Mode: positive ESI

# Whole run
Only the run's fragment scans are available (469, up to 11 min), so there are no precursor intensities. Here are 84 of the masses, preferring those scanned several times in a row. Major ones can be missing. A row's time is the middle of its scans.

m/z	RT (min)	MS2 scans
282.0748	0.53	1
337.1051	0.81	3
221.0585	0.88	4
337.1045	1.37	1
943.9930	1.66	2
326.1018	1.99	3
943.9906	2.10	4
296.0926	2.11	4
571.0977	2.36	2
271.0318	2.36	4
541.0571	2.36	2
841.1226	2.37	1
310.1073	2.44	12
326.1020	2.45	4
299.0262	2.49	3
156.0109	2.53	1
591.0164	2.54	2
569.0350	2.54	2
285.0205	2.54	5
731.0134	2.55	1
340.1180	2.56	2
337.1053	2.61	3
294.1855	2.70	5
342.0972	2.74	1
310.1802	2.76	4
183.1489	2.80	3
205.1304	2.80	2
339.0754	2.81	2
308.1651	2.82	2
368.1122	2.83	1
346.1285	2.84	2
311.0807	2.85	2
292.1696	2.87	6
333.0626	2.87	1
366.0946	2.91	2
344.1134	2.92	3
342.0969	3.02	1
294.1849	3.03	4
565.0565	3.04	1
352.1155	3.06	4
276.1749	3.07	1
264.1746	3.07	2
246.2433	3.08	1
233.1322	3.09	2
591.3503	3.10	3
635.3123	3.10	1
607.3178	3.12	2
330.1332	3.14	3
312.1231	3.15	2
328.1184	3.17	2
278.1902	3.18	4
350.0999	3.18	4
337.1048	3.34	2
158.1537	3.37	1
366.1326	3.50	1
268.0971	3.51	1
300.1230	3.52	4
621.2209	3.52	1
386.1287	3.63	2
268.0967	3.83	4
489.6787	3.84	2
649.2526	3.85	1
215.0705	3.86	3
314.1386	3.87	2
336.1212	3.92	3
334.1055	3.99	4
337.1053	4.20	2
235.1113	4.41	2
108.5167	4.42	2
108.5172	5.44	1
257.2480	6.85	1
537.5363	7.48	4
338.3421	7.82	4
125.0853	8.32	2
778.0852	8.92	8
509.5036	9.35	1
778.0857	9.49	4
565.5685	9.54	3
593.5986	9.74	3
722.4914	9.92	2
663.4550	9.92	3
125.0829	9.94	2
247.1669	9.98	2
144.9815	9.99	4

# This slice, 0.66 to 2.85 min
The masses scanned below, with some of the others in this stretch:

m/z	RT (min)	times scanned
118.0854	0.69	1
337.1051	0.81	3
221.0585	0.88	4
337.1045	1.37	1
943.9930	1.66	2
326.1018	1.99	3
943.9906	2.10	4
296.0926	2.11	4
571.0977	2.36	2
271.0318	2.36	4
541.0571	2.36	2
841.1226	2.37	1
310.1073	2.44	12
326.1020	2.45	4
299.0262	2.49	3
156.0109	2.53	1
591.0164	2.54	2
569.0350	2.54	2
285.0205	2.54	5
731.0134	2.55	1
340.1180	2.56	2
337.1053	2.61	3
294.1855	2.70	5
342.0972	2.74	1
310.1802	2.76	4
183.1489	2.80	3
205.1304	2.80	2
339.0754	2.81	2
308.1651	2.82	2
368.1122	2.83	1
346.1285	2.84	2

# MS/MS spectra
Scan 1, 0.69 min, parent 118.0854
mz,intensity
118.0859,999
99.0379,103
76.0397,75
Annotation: Best ion formula, uncertain: C5H12NO2+. A better scan would help confirm this.

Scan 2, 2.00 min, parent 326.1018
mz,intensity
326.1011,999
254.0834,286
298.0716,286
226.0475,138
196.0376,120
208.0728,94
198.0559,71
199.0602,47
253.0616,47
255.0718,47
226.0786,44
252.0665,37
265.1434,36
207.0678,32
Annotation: Best ion formula, uncertain: C18H16NO5+. A better scan would help confirm this.

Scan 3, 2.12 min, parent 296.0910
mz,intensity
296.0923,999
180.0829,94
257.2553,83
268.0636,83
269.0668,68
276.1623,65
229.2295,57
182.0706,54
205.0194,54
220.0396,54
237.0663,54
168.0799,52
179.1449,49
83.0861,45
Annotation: Best ion formula, uncertain: C17H14NO4+. A better scan would help confirm this.

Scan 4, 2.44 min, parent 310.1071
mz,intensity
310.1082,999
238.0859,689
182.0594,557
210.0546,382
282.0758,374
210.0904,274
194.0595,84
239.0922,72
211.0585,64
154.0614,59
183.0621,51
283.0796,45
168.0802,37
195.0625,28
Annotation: Best ion formula, uncertain: C18H16NO4+.
Assigned peaks:
  168.0802: C12H10N+
  182.0594: C12H8NO+
  194.0595: C13H8NO+
  210.0546: C13H8NO2+
  210.0904: C14H12NO+
  238.0859: C15H12NO2+
  282.0758: C16H12NO4+
  310.1082: C18H16NO4+ (precursor)

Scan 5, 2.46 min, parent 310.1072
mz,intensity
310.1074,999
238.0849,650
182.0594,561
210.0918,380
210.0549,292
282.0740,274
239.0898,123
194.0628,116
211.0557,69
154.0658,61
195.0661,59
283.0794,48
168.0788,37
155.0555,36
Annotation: Best ion formula, uncertain: C18H16NO4+.
Assigned peaks:
  154.0658: C11H8N+
  182.0594: C12H8NO+
  195.0661: C10H11O4+
  210.0549: C13H8NO2+
  210.0918: C14H12NO+
  238.0849: C15H12NO2+
  282.0740: C16H12NO4+
  310.1074: C18H16NO4+ (precursor)

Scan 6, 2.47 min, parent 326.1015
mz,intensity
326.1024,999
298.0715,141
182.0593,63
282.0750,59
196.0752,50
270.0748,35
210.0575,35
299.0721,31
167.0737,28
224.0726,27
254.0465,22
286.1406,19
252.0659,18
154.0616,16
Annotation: Ion formula C18H16NO5+; adduct and structure open.
Assigned peaks:
  154.0616: C8H10O3+•
  167.0737: C12H9N+•
  182.0593: C12H8NO+
  196.0752: C13H10NO+
  252.0659: C15H10NO3+
  270.0748: C15H12NO4+
  282.0750: C16H12NO4+
  298.0715: C16H12NO5+
  326.1024: C18H16NO5+ (precursor)

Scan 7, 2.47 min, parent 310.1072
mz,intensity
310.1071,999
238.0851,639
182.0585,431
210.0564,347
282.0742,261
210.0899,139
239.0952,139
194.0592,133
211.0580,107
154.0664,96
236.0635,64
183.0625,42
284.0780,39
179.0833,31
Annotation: Likely formula C18H15NO4 ([M+H]+, ion C18H16NO4+). A better scan would help confirm this.
Assigned peaks:
  194.0592: C13H8NO+
  210.0899: C14H12NO+
  238.0851: C15H12NO2+
  239.0952: C15H13NO2+•
  282.0742: C16H12NO4+
  310.1071: C18H16NO4+ (precursor)
Possible structures for C18H15NO4 [M+H]+ (probability):
  0.12 ethyl 4-(1,3-dioxo-4H-isoquinolin-2-yl)benzoate, CCOC(=O)c1ccc(N2C(=O)Cc3ccccc3C2=O)cc1
  0.04 CCOC(=O)c1cnc2c(ccc3cc4c(cc32)OCCO4)c1
  0.03 ethyl N-(2-oxo-3-phenylchromen-7-yl)carbamate, CCOC(=O)Nc1ccc2cc(-c3ccccc3)c(=O)oc2c1
  0.81 other

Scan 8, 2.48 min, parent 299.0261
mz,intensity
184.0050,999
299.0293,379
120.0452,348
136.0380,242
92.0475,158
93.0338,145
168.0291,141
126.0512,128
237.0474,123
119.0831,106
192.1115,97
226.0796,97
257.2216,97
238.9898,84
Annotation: Likely formula C10H10N4O3S2 ([M+H]+, ion C10H11N4O3S2+).
Assigned peaks:
  93.0338: C6H5O+
  120.0452: C7H6NO+
  136.0380: C5H4N4O+•
  299.0293: C10H11N4O3S2+ (precursor)
Possible structures for C10H10N4O3S2 [M+H]+ (probability):
  0.19 Cc1nnc(NS(=O)(=O)c2ccc(NC=O)cc2)s1 (in silico)
  0.81 other

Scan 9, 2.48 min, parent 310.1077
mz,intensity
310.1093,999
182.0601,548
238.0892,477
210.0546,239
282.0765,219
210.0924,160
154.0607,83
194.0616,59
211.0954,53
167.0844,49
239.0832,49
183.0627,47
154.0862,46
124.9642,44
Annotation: Likely formula C18H15NO4 ([M+H]+, ion C18H16NO4+).
Assigned peaks:
  167.0844: C13H11+
  182.0601: C12H8NO+
  210.0546: C13H8NO2+
  210.0924: C14H12NO+
  282.0765: C16H12NO4+
  310.1093: C18H16NO4+ (precursor)

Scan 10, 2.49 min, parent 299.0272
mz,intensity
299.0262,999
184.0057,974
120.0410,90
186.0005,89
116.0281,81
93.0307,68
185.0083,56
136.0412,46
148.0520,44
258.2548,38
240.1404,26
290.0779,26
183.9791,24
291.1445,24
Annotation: Likely formula C10H10N4O3S2 ([M+H]+, ion C10H11N4O3S2+). Likely class: Benzene and substituted derivatives.
Assigned peaks:
  116.0281: C3H6N3S+
  184.0057: C7H6NO3S+
  299.0262: C10H11N4O3S2+ (precursor)
Possible structures for C10H10N4O3S2 [M+H]+ (probability):
  0.22 Cc1nnc(NS(=O)(=O)c2ccc(NC=O)cc2)s1 (in silico)
  0.78 other

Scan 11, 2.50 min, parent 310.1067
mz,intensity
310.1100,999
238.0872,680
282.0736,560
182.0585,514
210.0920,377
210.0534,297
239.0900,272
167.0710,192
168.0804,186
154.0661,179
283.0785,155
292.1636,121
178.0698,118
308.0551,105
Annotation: Neutral losses: C2H4 to 282.0736. Tentative formulas, best first: C10H20N3O6S+ 0.08. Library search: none.

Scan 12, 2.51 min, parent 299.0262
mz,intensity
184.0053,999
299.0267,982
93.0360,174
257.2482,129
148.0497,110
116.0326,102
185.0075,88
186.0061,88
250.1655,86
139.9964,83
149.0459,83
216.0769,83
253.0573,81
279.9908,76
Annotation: Likely formula C10H10N4O3S2 ([M+H]+, ion C10H11N4O3S2+).
Assigned peaks:
  148.0497: C7H6N3O+
  149.0459: C6H5N4O+
  184.0053: C7H6NO3S+
  299.0267: C10H11N4O3S2+ (precursor)
Possible structures for C10H10N4O3S2 [M+H]+ (probability):
  0.08 Cc1nnc(NS(=O)(=O)c2ccc(NC=O)cc2)s1 (in silico)
  0.03 4-[(5-methyl-1,3,4-thiadiazol-2-yl)sulfamoyl]benzamide, Cc1nnc(NS(=O)(=O)c2ccc(C(N)=O)cc2)s1
  0.89 other

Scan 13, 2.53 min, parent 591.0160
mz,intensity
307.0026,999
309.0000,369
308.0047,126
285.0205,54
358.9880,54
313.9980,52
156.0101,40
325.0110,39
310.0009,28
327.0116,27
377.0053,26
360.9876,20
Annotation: Ion formula C20H18Cl2N8NaO4S2+; adduct and structure open.

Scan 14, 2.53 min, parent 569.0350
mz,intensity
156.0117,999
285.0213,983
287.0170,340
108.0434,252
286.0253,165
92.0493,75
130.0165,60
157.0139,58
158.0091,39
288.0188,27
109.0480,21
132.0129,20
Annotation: Ion formula C20H19Cl2N8O4S2+; adduct and structure open. Likely class: Benzene and substituted derivatives.
Assigned peaks:
  92.0493: C6H6N+
  108.0434: C6H6NO+
  130.0165: C4H5ClN3+
  156.0117: C6H6NO2S+

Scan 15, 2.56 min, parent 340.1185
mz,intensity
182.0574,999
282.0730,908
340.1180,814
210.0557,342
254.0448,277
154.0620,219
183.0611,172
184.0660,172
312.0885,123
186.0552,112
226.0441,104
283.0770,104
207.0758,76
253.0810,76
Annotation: Best ion formula, uncertain: C19H18NO5+.
Assigned peaks:
  154.0620: C8H10O3+•
  182.0574: C9H10O4+•
  186.0552: C11H8NO2+
  210.0557: C13H8NO2+
  254.0448: C14H8NO4+
  312.0885: C17H14NO5+
  340.1180: C19H18NO5+ (precursor)
Possible structures for C19H17NO5 [M+H]+ (probability):
  0.14 C=CCOCCOc1cc(O)c2c(c1N)C(=O)c1ccccc1C2=O
  0.86 other

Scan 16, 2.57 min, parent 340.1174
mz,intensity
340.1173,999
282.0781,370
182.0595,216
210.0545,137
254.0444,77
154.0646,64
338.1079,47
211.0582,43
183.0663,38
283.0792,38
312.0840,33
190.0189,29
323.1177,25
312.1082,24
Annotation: Best ion formula, uncertain: C19H18NO5+. A better scan would help confirm this.

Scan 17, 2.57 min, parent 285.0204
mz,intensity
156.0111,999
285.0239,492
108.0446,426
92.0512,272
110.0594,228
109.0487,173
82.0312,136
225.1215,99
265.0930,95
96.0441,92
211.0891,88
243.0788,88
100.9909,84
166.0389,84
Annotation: Likely Sulfachloropyridazine, Nc1ccc(S(=O)(=O)Nc2ccc(Cl)nn2)cc1 or a close isomer (C10H9ClN4O2S, [M+H]+). Likely class: Benzene and substituted derivatives. A better scan would help confirm this.
Assigned peaks:
  96.0441: C5H6NO+
  108.0446: C6H6NO+
  110.0594: C6H8NO+
  156.0111: C6H6NO2S+
Possible structures for C10H9ClN4O2S [M+H]+ (probability):
  0.30 Sulfachloropyridazine, Nc1ccc(S(=O)(=O)Nc2ccc(Cl)nn2)cc1
  0.14 Sulfaclozine, Nc1ccc(S(=O)(=O)Nc2cncc(Cl)n2)cc1
  0.56 other

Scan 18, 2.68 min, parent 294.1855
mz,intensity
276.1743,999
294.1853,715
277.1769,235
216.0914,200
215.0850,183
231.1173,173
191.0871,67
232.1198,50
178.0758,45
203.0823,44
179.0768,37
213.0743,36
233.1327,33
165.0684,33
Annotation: Likely formula C20H23NO ([M+H]+, ion C20H24NO+). A better scan would help confirm this.
Assigned peaks:
  231.1173: C18H15+
  276.1743: C20H22N+
  294.1853: C20H24NO+ (precursor)
Possible structures for C20H23NO [M+H]+ (probability):
  0.34 E-10-Hydroxyamitriptyline, CN(C)CCC=C1c2ccccc2CC(O)c2ccccc21
  0.04 CN(C)CCCC1(O)C=c2ccccc2=Cc2ccccc21
  0.03 CN(C)CCCC1(O)c2ccccc2C=Cc2ccccc21
  0.59 other

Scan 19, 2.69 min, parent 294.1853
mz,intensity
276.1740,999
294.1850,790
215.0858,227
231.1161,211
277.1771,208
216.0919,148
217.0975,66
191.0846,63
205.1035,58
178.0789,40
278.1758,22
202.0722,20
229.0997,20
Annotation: Likely E-10-Hydroxyamitriptyline, CN(C)CCC=C1c2ccccc2CC(O)c2ccccc21 (C20H23NO, [M+H]+). Likely class: Dibenzocycloheptenes.
Assigned peaks:
  191.0846: C15H11+
  216.0919: C17H12+•
  231.1161: C18H15+
  276.1740: C20H22N+
  294.1850: C20H24NO+ (precursor)
Possible structures for C20H23NO [M+H]+ (probability):
  0.70 E-10-Hydroxyamitriptyline, CN(C)CCC=C1c2ccccc2CC(O)c2ccccc21
  0.04 CN(C)CCCC1(O)c2ccccc2C=Cc2ccccc21
  0.03 CN(C)CCCC1(O)C=c2ccccc2=Cc2ccccc21
  0.23 other

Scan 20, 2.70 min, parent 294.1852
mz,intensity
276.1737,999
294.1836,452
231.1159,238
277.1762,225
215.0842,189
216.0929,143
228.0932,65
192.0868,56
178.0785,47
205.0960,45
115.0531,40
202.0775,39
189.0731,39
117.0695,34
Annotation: [M+H]+ of C20H23NO; best candidate, uncertain: E-10-Hydroxyamitriptyline, CN(C)CCC=C1c2ccccc2CC(O)c2ccccc21. Likely class: Dibenzocycloheptenes.
Assigned peaks:
  115.0531: C9H7+
  216.0929: C17H12+•
  231.1159: C18H15+
  276.1737: C20H22N+
  294.1836: C20H24NO+ (precursor)
Possible structures for C20H23NO [M+H]+ (probability):
  0.68 E-10-Hydroxyamitriptyline, CN(C)CCC=C1c2ccccc2CC(O)c2ccccc21
  0.04 CN(C)CCCC1(O)c2ccccc2C=Cc2ccccc21
  0.03 CN(C)CCCC1(O)C=c2ccccc2=Cc2ccccc21
  0.25 other

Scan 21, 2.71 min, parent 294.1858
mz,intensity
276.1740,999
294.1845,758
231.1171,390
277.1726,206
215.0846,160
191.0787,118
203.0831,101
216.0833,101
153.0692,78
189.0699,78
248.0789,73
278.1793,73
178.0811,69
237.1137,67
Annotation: Likely formula C20H23NO ([M+H]+, ion C20H24NO+). Likely class: Dibenzocycloheptenes.
Assigned peaks:
  153.0692: C12H9+
  231.1171: C18H15+
  276.1740: C20H22N+
  294.1845: C20H24NO+ (precursor)
Possible structures for C20H23NO [M+H]+ (probability):
  0.47 E-10-Hydroxyamitriptyline, CN(C)CCC=C1c2ccccc2CC(O)c2ccccc21
  0.06 CN(C)CCCC1(O)C=c2ccccc2=Cc2ccccc21
  0.05 CN(C)CCCC1(O)c2ccccc2C=Cc2ccccc21
  0.42 other

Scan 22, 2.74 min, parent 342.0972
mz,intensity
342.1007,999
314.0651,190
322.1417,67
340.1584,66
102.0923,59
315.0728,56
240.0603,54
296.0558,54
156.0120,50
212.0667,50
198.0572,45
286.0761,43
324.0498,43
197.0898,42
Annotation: Neutral losses: C2H4 to 314.0651, C2H6O to 296.0558. Fragments with one fitting formula: 102.0923 C5H12NO+. Formula: undetermined. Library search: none.

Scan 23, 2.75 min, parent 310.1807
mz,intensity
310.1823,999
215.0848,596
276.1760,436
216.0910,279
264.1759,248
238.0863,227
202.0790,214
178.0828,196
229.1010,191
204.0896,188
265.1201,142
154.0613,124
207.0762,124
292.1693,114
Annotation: Ion formula C20H24NO2+; adduct and structure open.

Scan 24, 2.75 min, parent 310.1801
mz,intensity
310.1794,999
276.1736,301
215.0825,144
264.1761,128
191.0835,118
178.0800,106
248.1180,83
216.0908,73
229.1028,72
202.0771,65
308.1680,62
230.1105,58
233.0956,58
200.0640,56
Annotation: Ion formula C20H24NO2+; adduct and structure open. A better scan would help confirm this.

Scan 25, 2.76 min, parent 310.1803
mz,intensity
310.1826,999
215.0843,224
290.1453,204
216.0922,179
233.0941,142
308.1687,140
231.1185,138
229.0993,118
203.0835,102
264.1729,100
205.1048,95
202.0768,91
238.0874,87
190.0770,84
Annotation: Formula: undetermined. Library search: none.

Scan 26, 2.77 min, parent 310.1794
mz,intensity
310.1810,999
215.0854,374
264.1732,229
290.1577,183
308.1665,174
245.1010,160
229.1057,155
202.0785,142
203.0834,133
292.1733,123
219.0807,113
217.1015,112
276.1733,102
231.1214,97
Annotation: Best ion formula, uncertain: C20H24NO2+.

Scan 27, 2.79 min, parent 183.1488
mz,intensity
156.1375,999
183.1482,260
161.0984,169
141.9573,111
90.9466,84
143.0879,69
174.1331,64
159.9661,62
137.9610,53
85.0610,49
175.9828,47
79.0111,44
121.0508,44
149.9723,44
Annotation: Likely formula C10H18N2O ([M+H]+, ion C10H19N2O+).
Assigned peaks:
  156.1375: C9H18NO+
  183.1482: C10H19N2O+ (precursor)

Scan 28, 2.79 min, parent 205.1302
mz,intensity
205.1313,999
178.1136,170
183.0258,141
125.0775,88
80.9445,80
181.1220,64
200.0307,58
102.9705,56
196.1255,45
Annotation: Elutes with scan 27, and the two masses fit one molecule, C10H18N2O, as [M+H]+ there and [M+Na]+ here. The ion is then C10H18N2NaO+.

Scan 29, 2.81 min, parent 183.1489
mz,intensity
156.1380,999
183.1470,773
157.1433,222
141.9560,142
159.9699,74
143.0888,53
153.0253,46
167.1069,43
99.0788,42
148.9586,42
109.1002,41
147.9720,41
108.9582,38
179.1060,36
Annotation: Neutral losses: HCN to 156.1380. Tentative formulas, best first: C10H19N2O+ 0.18. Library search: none.

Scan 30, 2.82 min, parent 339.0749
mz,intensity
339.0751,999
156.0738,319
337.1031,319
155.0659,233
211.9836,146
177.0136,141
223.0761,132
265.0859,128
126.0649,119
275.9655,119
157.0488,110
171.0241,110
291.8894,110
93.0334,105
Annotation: Best ion formula, uncertain: C13H15N4O5S+. A better scan would help confirm this.

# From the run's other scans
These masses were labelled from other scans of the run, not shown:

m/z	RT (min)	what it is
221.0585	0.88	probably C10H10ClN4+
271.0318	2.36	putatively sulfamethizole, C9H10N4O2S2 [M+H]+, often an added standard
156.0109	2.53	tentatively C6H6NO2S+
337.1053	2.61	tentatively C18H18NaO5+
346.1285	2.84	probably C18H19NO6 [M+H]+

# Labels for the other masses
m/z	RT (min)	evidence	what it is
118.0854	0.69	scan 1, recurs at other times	tentatively C5H12NO2+ (perhaps background, or a peak's tail)
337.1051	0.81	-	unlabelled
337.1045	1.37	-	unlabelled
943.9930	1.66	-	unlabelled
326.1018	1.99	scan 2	tentatively C18H16NO5+
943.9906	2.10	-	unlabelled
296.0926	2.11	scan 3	tentatively C17H14NO4+
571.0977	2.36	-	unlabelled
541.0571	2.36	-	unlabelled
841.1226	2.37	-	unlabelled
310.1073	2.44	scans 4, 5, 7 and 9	probably C18H15NO4 [M+H]+
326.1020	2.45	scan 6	C18H16NO5+
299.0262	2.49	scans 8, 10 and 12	probably C10H10N4O3S2 [M+H]+
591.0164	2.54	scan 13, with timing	probably [2M+Na]+ of the molecule that gives 285.0205 (likely Sulfachloropyridazine or an isomer), often an added standard
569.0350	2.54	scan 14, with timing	probably [2M+H]+ of the molecule that gives 285.0205 (likely Sulfachloropyridazine or an isomer), often an added standard
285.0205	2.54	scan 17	likely Sulfachloropyridazine or an isomer, C10H9ClN4O2S [M+H]+, often an added standard
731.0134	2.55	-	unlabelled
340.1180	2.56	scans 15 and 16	tentatively C19H18NO5+
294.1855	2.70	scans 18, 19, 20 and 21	likely E-10-Hydroxyamitriptyline, C20H23NO [M+H]+
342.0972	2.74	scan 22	unlabelled
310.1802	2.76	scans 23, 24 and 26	probably C20H24NO2+
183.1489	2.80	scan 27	probably C10H18N2O [M+H]+
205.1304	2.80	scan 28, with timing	probably [M+Na]+ of the molecule that gives 183.1489 (C10H18N2O)
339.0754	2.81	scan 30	tentatively C13H15N4O5S+
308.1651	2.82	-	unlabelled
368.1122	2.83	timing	probably [M+Na]+ of the molecule that gives 346.1285 (C18H19NO6)

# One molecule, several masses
- At 2.54 min, 3 masses probably come from one molecule, likely Sulfachloropyridazine or an isomer (C10H9ClN4O2S), often an added standard: 285.0205 [M+H]+, 569.0350 [2M+H]+ and 591.0164 [2M+Na]+.
- At 2.80 min, 2 masses probably come from one molecule, C10H18N2O: 183.1489 [M+H]+ and 205.1304 [M+Na]+.
- At 2.84 min, 2 masses probably come from one molecule, C18H19NO6: 346.1285 [M+H]+ and 368.1122 [M+Na]+.